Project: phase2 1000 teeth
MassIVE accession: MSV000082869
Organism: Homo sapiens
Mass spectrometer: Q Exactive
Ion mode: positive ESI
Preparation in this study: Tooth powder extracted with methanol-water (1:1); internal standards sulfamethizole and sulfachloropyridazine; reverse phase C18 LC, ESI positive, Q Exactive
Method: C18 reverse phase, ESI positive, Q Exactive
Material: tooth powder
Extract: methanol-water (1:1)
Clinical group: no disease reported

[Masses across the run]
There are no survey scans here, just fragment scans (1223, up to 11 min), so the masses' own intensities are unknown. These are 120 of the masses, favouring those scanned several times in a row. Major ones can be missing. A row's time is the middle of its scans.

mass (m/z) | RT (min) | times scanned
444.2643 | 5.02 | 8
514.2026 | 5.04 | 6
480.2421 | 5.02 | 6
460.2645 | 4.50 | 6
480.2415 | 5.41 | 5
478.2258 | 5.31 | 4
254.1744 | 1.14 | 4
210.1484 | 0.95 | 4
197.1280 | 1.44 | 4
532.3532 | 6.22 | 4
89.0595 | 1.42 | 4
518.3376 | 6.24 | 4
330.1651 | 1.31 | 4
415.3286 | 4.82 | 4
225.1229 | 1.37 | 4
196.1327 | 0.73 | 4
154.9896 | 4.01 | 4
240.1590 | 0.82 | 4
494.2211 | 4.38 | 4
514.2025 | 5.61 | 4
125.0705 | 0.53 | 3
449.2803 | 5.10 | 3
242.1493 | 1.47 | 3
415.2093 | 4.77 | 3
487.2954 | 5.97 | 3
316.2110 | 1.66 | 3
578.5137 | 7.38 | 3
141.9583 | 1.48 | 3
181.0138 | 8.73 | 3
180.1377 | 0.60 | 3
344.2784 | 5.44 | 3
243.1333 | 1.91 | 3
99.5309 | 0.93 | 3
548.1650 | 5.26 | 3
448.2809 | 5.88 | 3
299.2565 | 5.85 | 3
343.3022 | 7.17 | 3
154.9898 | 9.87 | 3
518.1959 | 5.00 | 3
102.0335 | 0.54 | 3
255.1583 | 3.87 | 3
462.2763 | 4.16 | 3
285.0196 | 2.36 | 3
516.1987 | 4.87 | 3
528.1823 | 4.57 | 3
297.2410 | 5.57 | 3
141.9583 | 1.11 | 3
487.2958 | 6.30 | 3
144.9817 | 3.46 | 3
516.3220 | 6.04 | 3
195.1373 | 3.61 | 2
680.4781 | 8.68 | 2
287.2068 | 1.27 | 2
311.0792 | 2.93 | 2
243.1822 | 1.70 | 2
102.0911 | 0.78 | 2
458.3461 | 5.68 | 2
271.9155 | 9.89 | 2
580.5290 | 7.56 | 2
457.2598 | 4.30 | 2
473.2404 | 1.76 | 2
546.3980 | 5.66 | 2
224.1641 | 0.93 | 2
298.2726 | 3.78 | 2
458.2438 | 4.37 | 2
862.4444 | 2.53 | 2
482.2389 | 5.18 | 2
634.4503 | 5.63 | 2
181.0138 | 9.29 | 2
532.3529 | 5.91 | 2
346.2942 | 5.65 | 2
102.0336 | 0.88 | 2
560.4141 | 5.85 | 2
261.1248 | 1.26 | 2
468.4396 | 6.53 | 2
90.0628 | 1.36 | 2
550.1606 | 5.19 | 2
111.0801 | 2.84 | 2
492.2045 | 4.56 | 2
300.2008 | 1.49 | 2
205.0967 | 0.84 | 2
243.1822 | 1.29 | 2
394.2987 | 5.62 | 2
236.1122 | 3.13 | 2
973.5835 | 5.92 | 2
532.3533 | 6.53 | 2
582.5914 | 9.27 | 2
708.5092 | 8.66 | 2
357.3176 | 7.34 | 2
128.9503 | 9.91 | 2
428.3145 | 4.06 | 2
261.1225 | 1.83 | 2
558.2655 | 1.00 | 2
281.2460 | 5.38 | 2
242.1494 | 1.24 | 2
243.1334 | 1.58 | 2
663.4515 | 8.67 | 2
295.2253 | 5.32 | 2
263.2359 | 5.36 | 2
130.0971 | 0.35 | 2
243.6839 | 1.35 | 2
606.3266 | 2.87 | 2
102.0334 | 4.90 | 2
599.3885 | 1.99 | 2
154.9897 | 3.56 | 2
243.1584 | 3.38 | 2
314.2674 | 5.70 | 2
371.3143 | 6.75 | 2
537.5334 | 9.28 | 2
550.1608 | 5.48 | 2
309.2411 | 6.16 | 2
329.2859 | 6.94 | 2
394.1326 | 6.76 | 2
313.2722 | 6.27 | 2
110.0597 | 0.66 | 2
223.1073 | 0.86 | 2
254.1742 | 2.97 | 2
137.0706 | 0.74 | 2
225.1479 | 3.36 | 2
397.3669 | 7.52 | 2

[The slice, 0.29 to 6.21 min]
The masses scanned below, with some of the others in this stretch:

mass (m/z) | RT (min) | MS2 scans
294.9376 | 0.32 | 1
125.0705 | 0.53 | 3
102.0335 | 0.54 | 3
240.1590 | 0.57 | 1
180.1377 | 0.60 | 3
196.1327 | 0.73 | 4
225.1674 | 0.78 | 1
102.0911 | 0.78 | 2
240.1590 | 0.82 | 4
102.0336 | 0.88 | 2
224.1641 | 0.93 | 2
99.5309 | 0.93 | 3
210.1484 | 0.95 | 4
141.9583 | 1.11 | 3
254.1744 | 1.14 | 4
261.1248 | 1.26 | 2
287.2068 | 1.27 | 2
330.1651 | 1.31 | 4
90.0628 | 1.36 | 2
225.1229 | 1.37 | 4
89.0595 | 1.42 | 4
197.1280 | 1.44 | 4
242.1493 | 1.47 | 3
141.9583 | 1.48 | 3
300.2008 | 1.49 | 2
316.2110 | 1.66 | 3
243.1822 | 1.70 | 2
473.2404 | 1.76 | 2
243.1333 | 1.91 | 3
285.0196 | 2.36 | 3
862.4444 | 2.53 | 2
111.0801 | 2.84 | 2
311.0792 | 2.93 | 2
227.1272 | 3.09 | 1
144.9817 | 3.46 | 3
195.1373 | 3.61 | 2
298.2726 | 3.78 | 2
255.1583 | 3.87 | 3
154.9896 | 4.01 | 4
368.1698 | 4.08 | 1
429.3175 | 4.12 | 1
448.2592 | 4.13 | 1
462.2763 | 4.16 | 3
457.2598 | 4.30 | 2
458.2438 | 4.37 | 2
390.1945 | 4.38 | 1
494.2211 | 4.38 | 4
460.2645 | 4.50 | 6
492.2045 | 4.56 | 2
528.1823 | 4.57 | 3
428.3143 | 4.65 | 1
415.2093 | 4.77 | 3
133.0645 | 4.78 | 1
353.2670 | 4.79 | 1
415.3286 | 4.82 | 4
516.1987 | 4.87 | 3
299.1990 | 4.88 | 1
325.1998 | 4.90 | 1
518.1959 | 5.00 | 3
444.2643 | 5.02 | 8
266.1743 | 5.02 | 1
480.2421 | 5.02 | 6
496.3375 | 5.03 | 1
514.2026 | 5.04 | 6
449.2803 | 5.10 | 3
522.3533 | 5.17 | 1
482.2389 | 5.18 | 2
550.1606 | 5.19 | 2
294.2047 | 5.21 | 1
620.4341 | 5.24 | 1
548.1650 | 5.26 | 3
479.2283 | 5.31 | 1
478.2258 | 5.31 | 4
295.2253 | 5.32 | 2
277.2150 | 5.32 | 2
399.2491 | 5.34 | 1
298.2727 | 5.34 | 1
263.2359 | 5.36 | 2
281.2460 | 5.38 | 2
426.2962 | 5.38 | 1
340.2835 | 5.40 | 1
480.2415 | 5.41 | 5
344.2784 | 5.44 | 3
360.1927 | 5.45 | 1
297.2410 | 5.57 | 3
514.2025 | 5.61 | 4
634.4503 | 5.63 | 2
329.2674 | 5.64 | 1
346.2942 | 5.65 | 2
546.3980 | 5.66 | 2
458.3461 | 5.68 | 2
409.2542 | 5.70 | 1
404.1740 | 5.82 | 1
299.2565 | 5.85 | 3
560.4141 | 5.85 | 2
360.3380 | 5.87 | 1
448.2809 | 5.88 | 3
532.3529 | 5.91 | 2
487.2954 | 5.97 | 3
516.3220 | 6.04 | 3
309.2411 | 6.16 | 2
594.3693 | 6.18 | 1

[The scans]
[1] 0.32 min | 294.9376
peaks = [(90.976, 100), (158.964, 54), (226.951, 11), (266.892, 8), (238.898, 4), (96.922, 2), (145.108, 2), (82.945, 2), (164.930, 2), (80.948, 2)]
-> Likely salt cluster ion. Estimated probability 0.80.

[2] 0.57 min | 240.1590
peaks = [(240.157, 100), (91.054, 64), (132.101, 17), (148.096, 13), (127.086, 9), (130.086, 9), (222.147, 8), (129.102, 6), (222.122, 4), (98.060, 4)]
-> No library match. Ranked ion formulas (unconfirmed): C13H22NO3+, score 0.85. If C13H22NO3+: fragments: 148.096 C6H14NO3+, 132.101 C6H14NO2+, 130.086 C6H12NO2+, 98.060 C5H8NO+, 91.054 C7H7+.

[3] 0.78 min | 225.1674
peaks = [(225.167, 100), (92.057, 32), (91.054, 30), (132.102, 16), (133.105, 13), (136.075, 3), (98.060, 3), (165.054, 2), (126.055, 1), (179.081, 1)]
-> Tentative composition C13H22NO2+. The selected precursor is its M+1 isotope peak. Estimated probability 0.71.

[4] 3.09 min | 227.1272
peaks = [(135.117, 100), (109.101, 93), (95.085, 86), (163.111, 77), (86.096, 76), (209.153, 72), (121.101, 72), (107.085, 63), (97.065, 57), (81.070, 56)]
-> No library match. No confident formula. Losses from the precursor: CH2O2 + H2O to 163.111, C5H8O4 to 95.085, C6H10O4 to 81.070. By mass alone: 163.111 C11H15O+, 135.117 C10H15+, 121.101 C9H13+, 109.101 C8H13+, 107.085 C8H11+, 97.065 C6H9O+, 95.085 C7H11+, 86.096 C5H12N+, 81.070 C6H9+.

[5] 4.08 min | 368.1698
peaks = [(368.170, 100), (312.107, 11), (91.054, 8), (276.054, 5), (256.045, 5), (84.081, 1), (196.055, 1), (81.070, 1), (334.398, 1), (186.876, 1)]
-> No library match. No confident formula. Losses from the precursor: C4H8 to 312.107. By mass alone: 91.054 C7H7+, 84.081 C5H10N+, 81.070 C6H9+.

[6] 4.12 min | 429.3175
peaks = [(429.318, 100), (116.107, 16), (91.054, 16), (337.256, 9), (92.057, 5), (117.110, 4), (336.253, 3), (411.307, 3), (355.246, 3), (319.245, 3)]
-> Composition C27H42NO3+; not identified further. The selected precursor is its M+1 isotope peak. Estimated probability 0.90.

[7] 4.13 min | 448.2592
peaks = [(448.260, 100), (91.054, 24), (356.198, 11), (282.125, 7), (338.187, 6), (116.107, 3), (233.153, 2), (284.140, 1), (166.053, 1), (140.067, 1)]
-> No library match. Ranked ion formulas (unconfirmed): C25H39NO4P+, score 0.87. The first would be C25H38NO4P as [M+H]+. If C25H39NO4P+: peaks explained: 356.198 C18H31NO4P+, 338.187 C18H29NO3P+, 284.140 C14H23NO3P+, 282.125 C14H21NO3P+, 116.107 C6H14NO+, 91.054 C7H7+.

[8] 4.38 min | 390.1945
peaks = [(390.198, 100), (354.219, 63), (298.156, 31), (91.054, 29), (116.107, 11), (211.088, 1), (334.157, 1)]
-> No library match. No confident formula. Losses from the precursor: HCl to 354.219. By mass alone: 116.107 C6H14NO+, 91.054 C7H7+.

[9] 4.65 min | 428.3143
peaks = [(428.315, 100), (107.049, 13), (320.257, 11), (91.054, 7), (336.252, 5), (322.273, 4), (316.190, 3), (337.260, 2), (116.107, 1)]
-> Composition C27H42NO3+; not identified further. Estimated probability 1.00.
Peak assignments:
91.054 C7H7+
107.049 C7H7O+
116.107 C6H14NO+
316.190 C19H26NO3+
320.257 C20H34NO2+
322.273 C20H36NO2+
336.252 C20H34NO3+
337.260 C20H35NO3+•
428.315 C27H42NO3+ (precursor)

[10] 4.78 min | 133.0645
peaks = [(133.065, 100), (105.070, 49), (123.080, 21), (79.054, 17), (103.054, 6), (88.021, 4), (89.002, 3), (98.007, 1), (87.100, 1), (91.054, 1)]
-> Composition C9H9O+; not identified further. Estimated probability 1.00. Class: Benzene and substituted derivatives. Possibly formed in the source.
Peak assignments:
79.054 C6H7+
103.054 C8H7+
105.070 C8H9+
133.065 C9H9O+ (precursor)

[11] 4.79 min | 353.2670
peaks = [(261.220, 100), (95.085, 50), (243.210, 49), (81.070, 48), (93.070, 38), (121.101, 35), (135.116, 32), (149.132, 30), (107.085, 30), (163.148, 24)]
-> [M+H]+ of MG 18:3, C21H36O4. Estimated probability 0.92.
Peak assignments:
81.070 C6H9+
93.070 C7H9+
95.085 C7H11+
107.085 C8H11+
121.101 C9H13+
135.116 C10H15+
149.132 C11H17+
163.148 C12H19+
243.210 C18H27+
261.220 C18H29O+

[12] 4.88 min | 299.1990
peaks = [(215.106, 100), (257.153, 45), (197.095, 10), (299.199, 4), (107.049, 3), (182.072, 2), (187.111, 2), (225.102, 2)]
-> Tentative composition C20H27O2+. Estimated probability 0.81.
Peak assignments:
197.095 C14H13O+
215.106 C14H15O2+
257.153 C17H21O2+
299.199 C20H27O2+ (precursor)

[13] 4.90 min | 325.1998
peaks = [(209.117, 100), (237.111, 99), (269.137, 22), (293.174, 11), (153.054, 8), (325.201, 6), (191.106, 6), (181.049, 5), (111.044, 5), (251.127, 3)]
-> Tentative composition C18H29O5+. Estimated probability 0.84.
Peak assignments:
111.044 C6H7O2+
153.054 C8H9O3+
181.049 C9H9O4+
191.106 C12H15O2+
209.117 C12H17O3+
237.111 C13H17O4+
269.137 C14H21O5+
293.174 C17H25O4+
325.201 C18H29O5+ (precursor)

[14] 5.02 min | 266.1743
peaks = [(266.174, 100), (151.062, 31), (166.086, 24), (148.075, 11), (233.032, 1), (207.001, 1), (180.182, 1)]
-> C15H24NO3+; most likely C15H23NO3 as [M+H]+. No structure assigned. Estimated probability 1.00.
Peak assignments:
148.075 C9H10NO+
151.062 C8H9NO2+•
166.086 C9H12NO2+
266.174 C15H24NO3+ (precursor)
Ranked candidates for C15H23NO3 [M+H]+:
2-butoxyethyl 4-(dimethylamino)benzoate, CCCCOCCOC(=O)c1ccc(N(C)C)cc1 0.46
6-hydroxyhexyl 4-(dimethylamino)benzoate, CN(C)c1ccc(C(=O)OCCCCCCO)cc1 0.23
other 0.31

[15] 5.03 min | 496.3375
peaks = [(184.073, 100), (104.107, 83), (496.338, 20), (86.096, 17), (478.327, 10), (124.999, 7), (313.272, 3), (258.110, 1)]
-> LPC 16:0, C24H50NO7P, [M+H]+; lysophosphatidylcholine by its class-specific fragments.
Peak assignments:
86.096 C5H12N+
104.107 C5H14NO+
124.999 C2H6O4P+
184.073 C5H15NO4P+
478.327 C24H49NO6P+
496.338 C24H51NO7P+ (precursor)

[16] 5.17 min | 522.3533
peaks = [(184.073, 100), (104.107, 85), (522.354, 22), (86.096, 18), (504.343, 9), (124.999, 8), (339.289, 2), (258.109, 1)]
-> LPC 18:1, C26H52NO7P, [M+H]+; lysophosphatidylcholine by its class-specific fragments.
Peak assignments:
86.096 C5H12N+
104.107 C5H14NO+
124.999 C2H6O4P+
184.073 C5H15NO4P+
504.343 C26H51NO6P+
522.354 C26H53NO7P+ (precursor)

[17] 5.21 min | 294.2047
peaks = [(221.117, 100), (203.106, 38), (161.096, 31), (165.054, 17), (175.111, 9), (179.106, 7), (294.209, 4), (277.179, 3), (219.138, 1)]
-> Composition C17H28NO3+; not identified further. Estimated probability 1.00.
Peak assignments:
161.096 C11H13O+
165.054 C9H9O3+
175.111 C12H15O+
179.106 C11H15O2+
221.117 C13H17O3+
294.209 C17H28NO3+ (precursor)

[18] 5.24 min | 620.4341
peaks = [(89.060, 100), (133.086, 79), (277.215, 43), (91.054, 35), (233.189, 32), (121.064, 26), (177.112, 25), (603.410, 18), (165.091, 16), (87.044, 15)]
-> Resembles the [M+NH4]+ spectrum of Nonoxynol-9 (CCCCCCCCCc1ccc(OCCOCCOCCOCCOCCOCCOCCOCCOCCO)cc1, m/z 634.4525); the precursor differs by -CH2. That gives C32H58O10 ([M+NH4]+). Suggests one CH2 fewer (demethylated form or lower homolog). The formula is firmer than the structure.
Peak assignments:
87.044 C4H7O2+
89.060 C4H9O2+
91.054 C7H7+
121.064 C8H9O+
133.086 C6H13O3+
165.091 C10H13O2+
177.112 C8H17O4+
233.189 C16H25O+
277.215 C18H29O2+
603.410 C32H59O10+

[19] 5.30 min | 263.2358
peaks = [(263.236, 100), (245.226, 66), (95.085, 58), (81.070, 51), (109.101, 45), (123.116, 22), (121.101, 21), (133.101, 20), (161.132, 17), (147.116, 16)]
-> Composition C18H31O+; not identified further. Estimated probability 1.00. Class: Fatty Acyls.
Peak assignments:
81.070 C6H9+
95.085 C7H11+
109.101 C8H13+
121.101 C9H13+
123.116 C9H15+
133.101 C10H13+
147.116 C11H15+
161.132 C12H17+
245.226 C18H29+
263.236 C18H31O+ (precursor)

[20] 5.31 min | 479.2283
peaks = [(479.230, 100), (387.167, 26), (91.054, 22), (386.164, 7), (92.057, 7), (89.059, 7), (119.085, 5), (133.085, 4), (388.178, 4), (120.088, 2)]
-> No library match. No confident formula. By mass alone: 133.085 C6H13O3+, 119.085 C9H11+, 91.054 C7H7+, 89.059 C4H9O2+.

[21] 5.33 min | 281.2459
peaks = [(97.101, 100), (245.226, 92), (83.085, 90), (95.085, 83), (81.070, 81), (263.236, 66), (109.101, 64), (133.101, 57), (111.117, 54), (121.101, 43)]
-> Composition C18H33O2+; not identified further. Estimated probability 1.00.
Peak assignments:
81.070 C6H9+
83.085 C6H11+
95.085 C7H11+
97.101 C7H13+
109.101 C8H13+
111.117 C8H15+
121.101 C9H13+
133.101 C10H13+
245.226 C18H29+
263.236 C18H31O+

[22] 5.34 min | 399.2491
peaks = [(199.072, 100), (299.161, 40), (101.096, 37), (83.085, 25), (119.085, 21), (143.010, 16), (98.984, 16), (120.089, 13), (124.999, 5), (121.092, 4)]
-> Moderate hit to Tri(butoxyethyl)phosphate, CCCCOCCOP(=O)(OCCOCCCC)OCCOCCCC; C18H39O7P as [M+H]+. The formula is firmer than the structure.
Peak assignments:
83.085 C6H11+
98.984 H4O4P+
101.096 C6H13O+
124.999 C2H6O4P+
143.010 C2H8O5P+
199.072 C6H16O5P+
299.161 C12H28O6P+

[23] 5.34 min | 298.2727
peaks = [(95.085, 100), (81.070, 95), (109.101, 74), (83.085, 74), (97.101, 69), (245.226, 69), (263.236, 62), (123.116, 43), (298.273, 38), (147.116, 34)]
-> Composition C18H36NO2+; not identified further. Estimated probability 1.00.
Peak assignments:
81.070 C6H9+
83.085 C6H11+
95.085 C7H11+
97.101 C7H13+
109.101 C8H13+
123.116 C9H15+
147.116 C11H15+
245.226 C18H29+
263.236 C18H31O+
298.273 C18H36NO2+ (precursor)

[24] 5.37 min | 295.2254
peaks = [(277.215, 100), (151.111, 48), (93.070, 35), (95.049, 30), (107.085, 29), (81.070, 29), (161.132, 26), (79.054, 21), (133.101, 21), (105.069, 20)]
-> Composition C18H31O3+; not identified further. Estimated probability 1.00. Class: Fatty Acyls.
Peak assignments:
79.054 C6H7+
81.070 C6H9+
93.070 C7H9+
95.049 C6H7O+
105.069 C8H9+
107.085 C8H11+
133.101 C10H13+
151.111 C10H15O+
161.132 C12H17+
277.215 C18H29O2+

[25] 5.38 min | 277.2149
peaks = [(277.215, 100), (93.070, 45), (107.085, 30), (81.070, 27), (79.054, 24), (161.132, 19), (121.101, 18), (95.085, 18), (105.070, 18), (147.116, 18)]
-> Composition C18H29O2+; not identified further. Estimated probability 1.00.
Peak assignments:
79.054 C6H7+
81.070 C6H9+
93.070 C7H9+
95.085 C7H11+
105.070 C8H9+
107.085 C8H11+
121.101 C9H13+
147.116 C11H15+
161.132 C12H17+
277.215 C18H29O2+ (precursor)

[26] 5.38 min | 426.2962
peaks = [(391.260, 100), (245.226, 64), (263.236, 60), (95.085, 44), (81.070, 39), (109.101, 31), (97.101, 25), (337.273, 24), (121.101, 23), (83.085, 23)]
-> Tentative composition C20H45NO6P+. Another ion of the same compound would help confirm this. Estimated probability 0.63.
Peak assignments:
81.070 C6H9+
83.085 C6H11+
95.085 C7H11+
97.101 C7H13+
109.101 C8H13+
121.101 C9H13+
245.226 C18H29+
263.236 C18H31O+
391.260 C20H40O5P+

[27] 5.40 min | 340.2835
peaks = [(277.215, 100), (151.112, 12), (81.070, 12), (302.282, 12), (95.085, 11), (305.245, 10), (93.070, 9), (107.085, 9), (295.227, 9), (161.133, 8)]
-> C20H38NO3+; most likely C20H34O3 as [M+NH4]+. No structure assigned. Estimated probability 0.92.
Peak assignments:
81.070 C6H9+
93.070 C7H9+
95.085 C7H11+
107.085 C8H11+
151.112 C10H15O+
161.133 C12H17+
277.215 C18H29O2+
295.227 C18H31O3+
305.245 C20H33O2+

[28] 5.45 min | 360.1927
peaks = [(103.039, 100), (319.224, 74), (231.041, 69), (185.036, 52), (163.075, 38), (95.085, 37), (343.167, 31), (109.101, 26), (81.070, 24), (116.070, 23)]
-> C17H31NO5P+; most likely C17H30NO5P as [M+H]+. No structure assigned. Estimated probability 0.75.
Peak assignments:
81.070 C6H9+
95.085 C7H11+
109.101 C8H13+
116.070 C5H10NO2+
163.075 C10H11O2+
185.036 C8H10O3P+
231.041 C9H12O5P+
343.167 C17H28O5P+
Ranked candidates for C17H30NO5P [M+H]+:
CC(C)=CCCC(C)=CCCC(C)=CCONC(=O)CP(=O)(O)O 0.38
other 0.62

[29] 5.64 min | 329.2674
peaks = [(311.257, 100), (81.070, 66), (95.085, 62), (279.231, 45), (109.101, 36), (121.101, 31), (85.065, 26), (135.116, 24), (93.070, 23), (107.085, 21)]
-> Tentatively the lipid FA 18:1;O2 methyl ester (C19H36O4, [M+H]+). Estimated probability 0.66.
Peak assignments:
81.070 C6H9+
85.065 C5H9O+
93.070 C7H9+
95.085 C7H11+
107.085 C8H11+
109.101 C8H13+
121.101 C9H13+
135.116 C10H15+
279.231 C18H31O2+
311.257 C19H35O3+

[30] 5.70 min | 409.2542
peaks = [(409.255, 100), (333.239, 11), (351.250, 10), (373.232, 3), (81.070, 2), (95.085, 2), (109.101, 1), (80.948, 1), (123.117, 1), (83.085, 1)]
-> Tentative composition C21H38NaO6+. Estimated probability 0.83.
Peak assignments:
81.070 C6H9+
83.085 C6H11+
95.085 C7H11+
109.101 C8H13+
123.117 C9H15+
333.239 C19H34NaO3+
351.250 C19H36NaO4+
409.255 C21H38NaO6+ (precursor)

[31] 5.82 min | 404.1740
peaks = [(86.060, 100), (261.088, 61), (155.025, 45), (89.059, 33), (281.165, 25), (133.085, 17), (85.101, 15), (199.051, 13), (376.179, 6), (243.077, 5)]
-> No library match. No confident formula. By mass alone: 133.085 C6H13O3+, 89.059 C4H9O2+, 86.060 C4H8NO+, 85.101 C6H13+.

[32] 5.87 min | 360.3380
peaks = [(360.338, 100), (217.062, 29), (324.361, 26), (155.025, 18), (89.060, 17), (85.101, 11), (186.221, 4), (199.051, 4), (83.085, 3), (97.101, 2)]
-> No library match. No confident formula. Losses from the precursor: HCl to 324.361. By mass alone: 97.101 C7H13+, 89.060 C4H9O2+, 85.101 C6H13+, 83.085 C6H11+.

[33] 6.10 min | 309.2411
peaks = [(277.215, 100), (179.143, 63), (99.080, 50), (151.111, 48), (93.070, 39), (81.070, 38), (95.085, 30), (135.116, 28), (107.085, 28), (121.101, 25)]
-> Probably FA 18:3;O methyl ester, C19H32O3, as [M+H]+. Estimated probability 0.74.
Peak assignments:
81.070 C6H9+
93.070 C7H9+
95.085 C7H11+
99.080 C6H11O+
107.085 C8H11+
121.101 C9H13+
135.116 C10H15+
151.111 C10H15O+
179.143 C12H19O+
277.215 C18H29O2+

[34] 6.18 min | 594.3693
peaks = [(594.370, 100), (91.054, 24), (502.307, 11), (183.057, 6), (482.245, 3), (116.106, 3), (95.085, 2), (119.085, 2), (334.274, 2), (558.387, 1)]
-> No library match. No confident formula. By mass alone: 119.085 C9H11+, 95.085 C7H11+, 91.054 C7H7+.

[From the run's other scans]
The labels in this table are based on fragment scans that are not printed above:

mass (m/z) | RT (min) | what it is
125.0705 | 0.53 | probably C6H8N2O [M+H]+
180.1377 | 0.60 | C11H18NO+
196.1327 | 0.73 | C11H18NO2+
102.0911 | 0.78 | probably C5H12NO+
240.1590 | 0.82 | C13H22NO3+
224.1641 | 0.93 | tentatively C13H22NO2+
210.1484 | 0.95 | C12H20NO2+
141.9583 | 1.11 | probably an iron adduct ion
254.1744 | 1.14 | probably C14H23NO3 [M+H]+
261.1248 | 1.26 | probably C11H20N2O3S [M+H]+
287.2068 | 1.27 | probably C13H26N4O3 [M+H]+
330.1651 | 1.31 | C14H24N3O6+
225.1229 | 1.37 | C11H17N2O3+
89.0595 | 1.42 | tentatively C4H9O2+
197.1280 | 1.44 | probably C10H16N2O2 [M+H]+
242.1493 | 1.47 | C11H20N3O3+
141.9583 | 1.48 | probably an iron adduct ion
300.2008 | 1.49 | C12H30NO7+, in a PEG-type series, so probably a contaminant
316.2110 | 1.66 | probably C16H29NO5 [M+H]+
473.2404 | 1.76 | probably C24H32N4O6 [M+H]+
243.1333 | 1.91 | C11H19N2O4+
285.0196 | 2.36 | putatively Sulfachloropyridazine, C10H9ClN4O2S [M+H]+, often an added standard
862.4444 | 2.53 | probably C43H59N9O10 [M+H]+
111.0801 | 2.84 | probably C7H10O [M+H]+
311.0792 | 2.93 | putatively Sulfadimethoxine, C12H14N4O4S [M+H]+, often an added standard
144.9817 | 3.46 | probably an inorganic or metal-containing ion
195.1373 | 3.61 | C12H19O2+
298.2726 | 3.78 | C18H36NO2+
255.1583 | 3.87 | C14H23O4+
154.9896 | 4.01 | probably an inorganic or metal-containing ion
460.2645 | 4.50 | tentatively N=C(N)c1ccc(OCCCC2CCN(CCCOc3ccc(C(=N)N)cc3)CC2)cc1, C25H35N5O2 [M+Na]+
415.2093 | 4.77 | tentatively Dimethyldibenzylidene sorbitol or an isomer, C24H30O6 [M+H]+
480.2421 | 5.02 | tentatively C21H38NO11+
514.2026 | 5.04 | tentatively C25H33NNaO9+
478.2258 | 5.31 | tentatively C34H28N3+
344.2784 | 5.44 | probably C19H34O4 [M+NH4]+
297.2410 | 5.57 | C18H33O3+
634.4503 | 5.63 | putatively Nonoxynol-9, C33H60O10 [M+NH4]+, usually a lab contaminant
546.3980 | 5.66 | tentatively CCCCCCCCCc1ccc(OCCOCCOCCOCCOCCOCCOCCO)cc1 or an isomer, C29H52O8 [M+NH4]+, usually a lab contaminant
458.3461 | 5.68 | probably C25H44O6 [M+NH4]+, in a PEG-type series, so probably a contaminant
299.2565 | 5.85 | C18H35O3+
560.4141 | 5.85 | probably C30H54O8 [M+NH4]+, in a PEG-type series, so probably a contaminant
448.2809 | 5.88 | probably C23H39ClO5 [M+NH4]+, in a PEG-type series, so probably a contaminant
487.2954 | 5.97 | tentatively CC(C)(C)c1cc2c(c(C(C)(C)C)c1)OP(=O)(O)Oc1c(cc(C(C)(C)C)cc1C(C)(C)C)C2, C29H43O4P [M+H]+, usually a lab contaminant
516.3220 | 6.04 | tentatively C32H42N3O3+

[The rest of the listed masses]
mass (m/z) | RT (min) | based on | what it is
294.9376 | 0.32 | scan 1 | probably a salt cluster ion
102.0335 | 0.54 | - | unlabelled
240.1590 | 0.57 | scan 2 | unlabelled
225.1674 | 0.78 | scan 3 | perhaps an isotope peak of C13H22NO2+
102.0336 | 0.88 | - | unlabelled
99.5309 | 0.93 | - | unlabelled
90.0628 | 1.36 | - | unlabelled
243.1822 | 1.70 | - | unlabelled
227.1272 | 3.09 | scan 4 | unlabelled
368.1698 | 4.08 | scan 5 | unlabelled
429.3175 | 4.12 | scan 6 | perhaps an isotope peak of C27H42NO3+
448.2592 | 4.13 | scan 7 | unlabelled
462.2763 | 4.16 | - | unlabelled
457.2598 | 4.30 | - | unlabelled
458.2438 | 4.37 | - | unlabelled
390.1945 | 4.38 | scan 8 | unlabelled
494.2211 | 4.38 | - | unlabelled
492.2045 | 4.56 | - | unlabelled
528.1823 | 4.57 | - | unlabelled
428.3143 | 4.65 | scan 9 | C27H42NO3+
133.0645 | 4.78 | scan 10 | C9H9O+
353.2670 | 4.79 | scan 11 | MG 18:3, C21H36O4 [M+H]+
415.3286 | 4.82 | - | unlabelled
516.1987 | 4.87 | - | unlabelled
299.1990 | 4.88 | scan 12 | tentatively C20H27O2+
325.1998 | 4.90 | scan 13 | tentatively C18H29O5+
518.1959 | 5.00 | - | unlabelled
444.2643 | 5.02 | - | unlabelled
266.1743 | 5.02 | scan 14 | probably C15H23NO3 [M+H]+
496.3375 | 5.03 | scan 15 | LPC 16:0, C24H50NO7P [M+H]+
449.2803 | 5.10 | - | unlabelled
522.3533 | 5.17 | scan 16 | LPC 18:1, C26H52NO7P [M+H]+
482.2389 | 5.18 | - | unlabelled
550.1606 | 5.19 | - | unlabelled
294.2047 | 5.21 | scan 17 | C17H28NO3+
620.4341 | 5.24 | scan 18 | probably C32H58O10 [M+NH4]+
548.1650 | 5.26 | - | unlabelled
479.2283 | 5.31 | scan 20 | unlabelled
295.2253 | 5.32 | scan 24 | C18H31O3+
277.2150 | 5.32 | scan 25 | C18H29O2+
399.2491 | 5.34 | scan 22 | tentatively Tri(butoxyethyl)phosphate or an isomer, C18H39O7P [M+H]+, usually a lab contaminant
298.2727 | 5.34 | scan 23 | C18H36NO2+
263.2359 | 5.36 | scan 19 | C18H31O+
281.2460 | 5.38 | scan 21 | C18H33O2+
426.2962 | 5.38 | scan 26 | tentatively C20H45NO6P+
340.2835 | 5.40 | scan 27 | probably C20H34O3 [M+NH4]+
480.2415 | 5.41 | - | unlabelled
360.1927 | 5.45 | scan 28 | probably C17H30NO5P [M+H]+
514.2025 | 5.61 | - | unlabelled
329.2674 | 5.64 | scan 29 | tentatively FA 18:1;O2 methyl ester, C19H36O4 [M+H]+
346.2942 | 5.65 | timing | probably [M+NH4]+ of the molecule that gives 329.2674 (tentatively FA 18:1;O2 methyl ester)
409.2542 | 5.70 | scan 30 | tentatively C21H38NaO6+
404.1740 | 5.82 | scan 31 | unlabelled
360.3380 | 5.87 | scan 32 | unlabelled
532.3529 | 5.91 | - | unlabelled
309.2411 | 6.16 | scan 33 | likely FA 18:3;O methyl ester, C19H32O3 [M+H]+
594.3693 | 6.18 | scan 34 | unlabelled

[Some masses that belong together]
- At 5.64 min, 2 masses probably come from one molecule, tentatively FA 18:1;O2 methyl ester (C19H36O4): 329.2674 [M+H]+ and 346.2942 [M+NH4]+.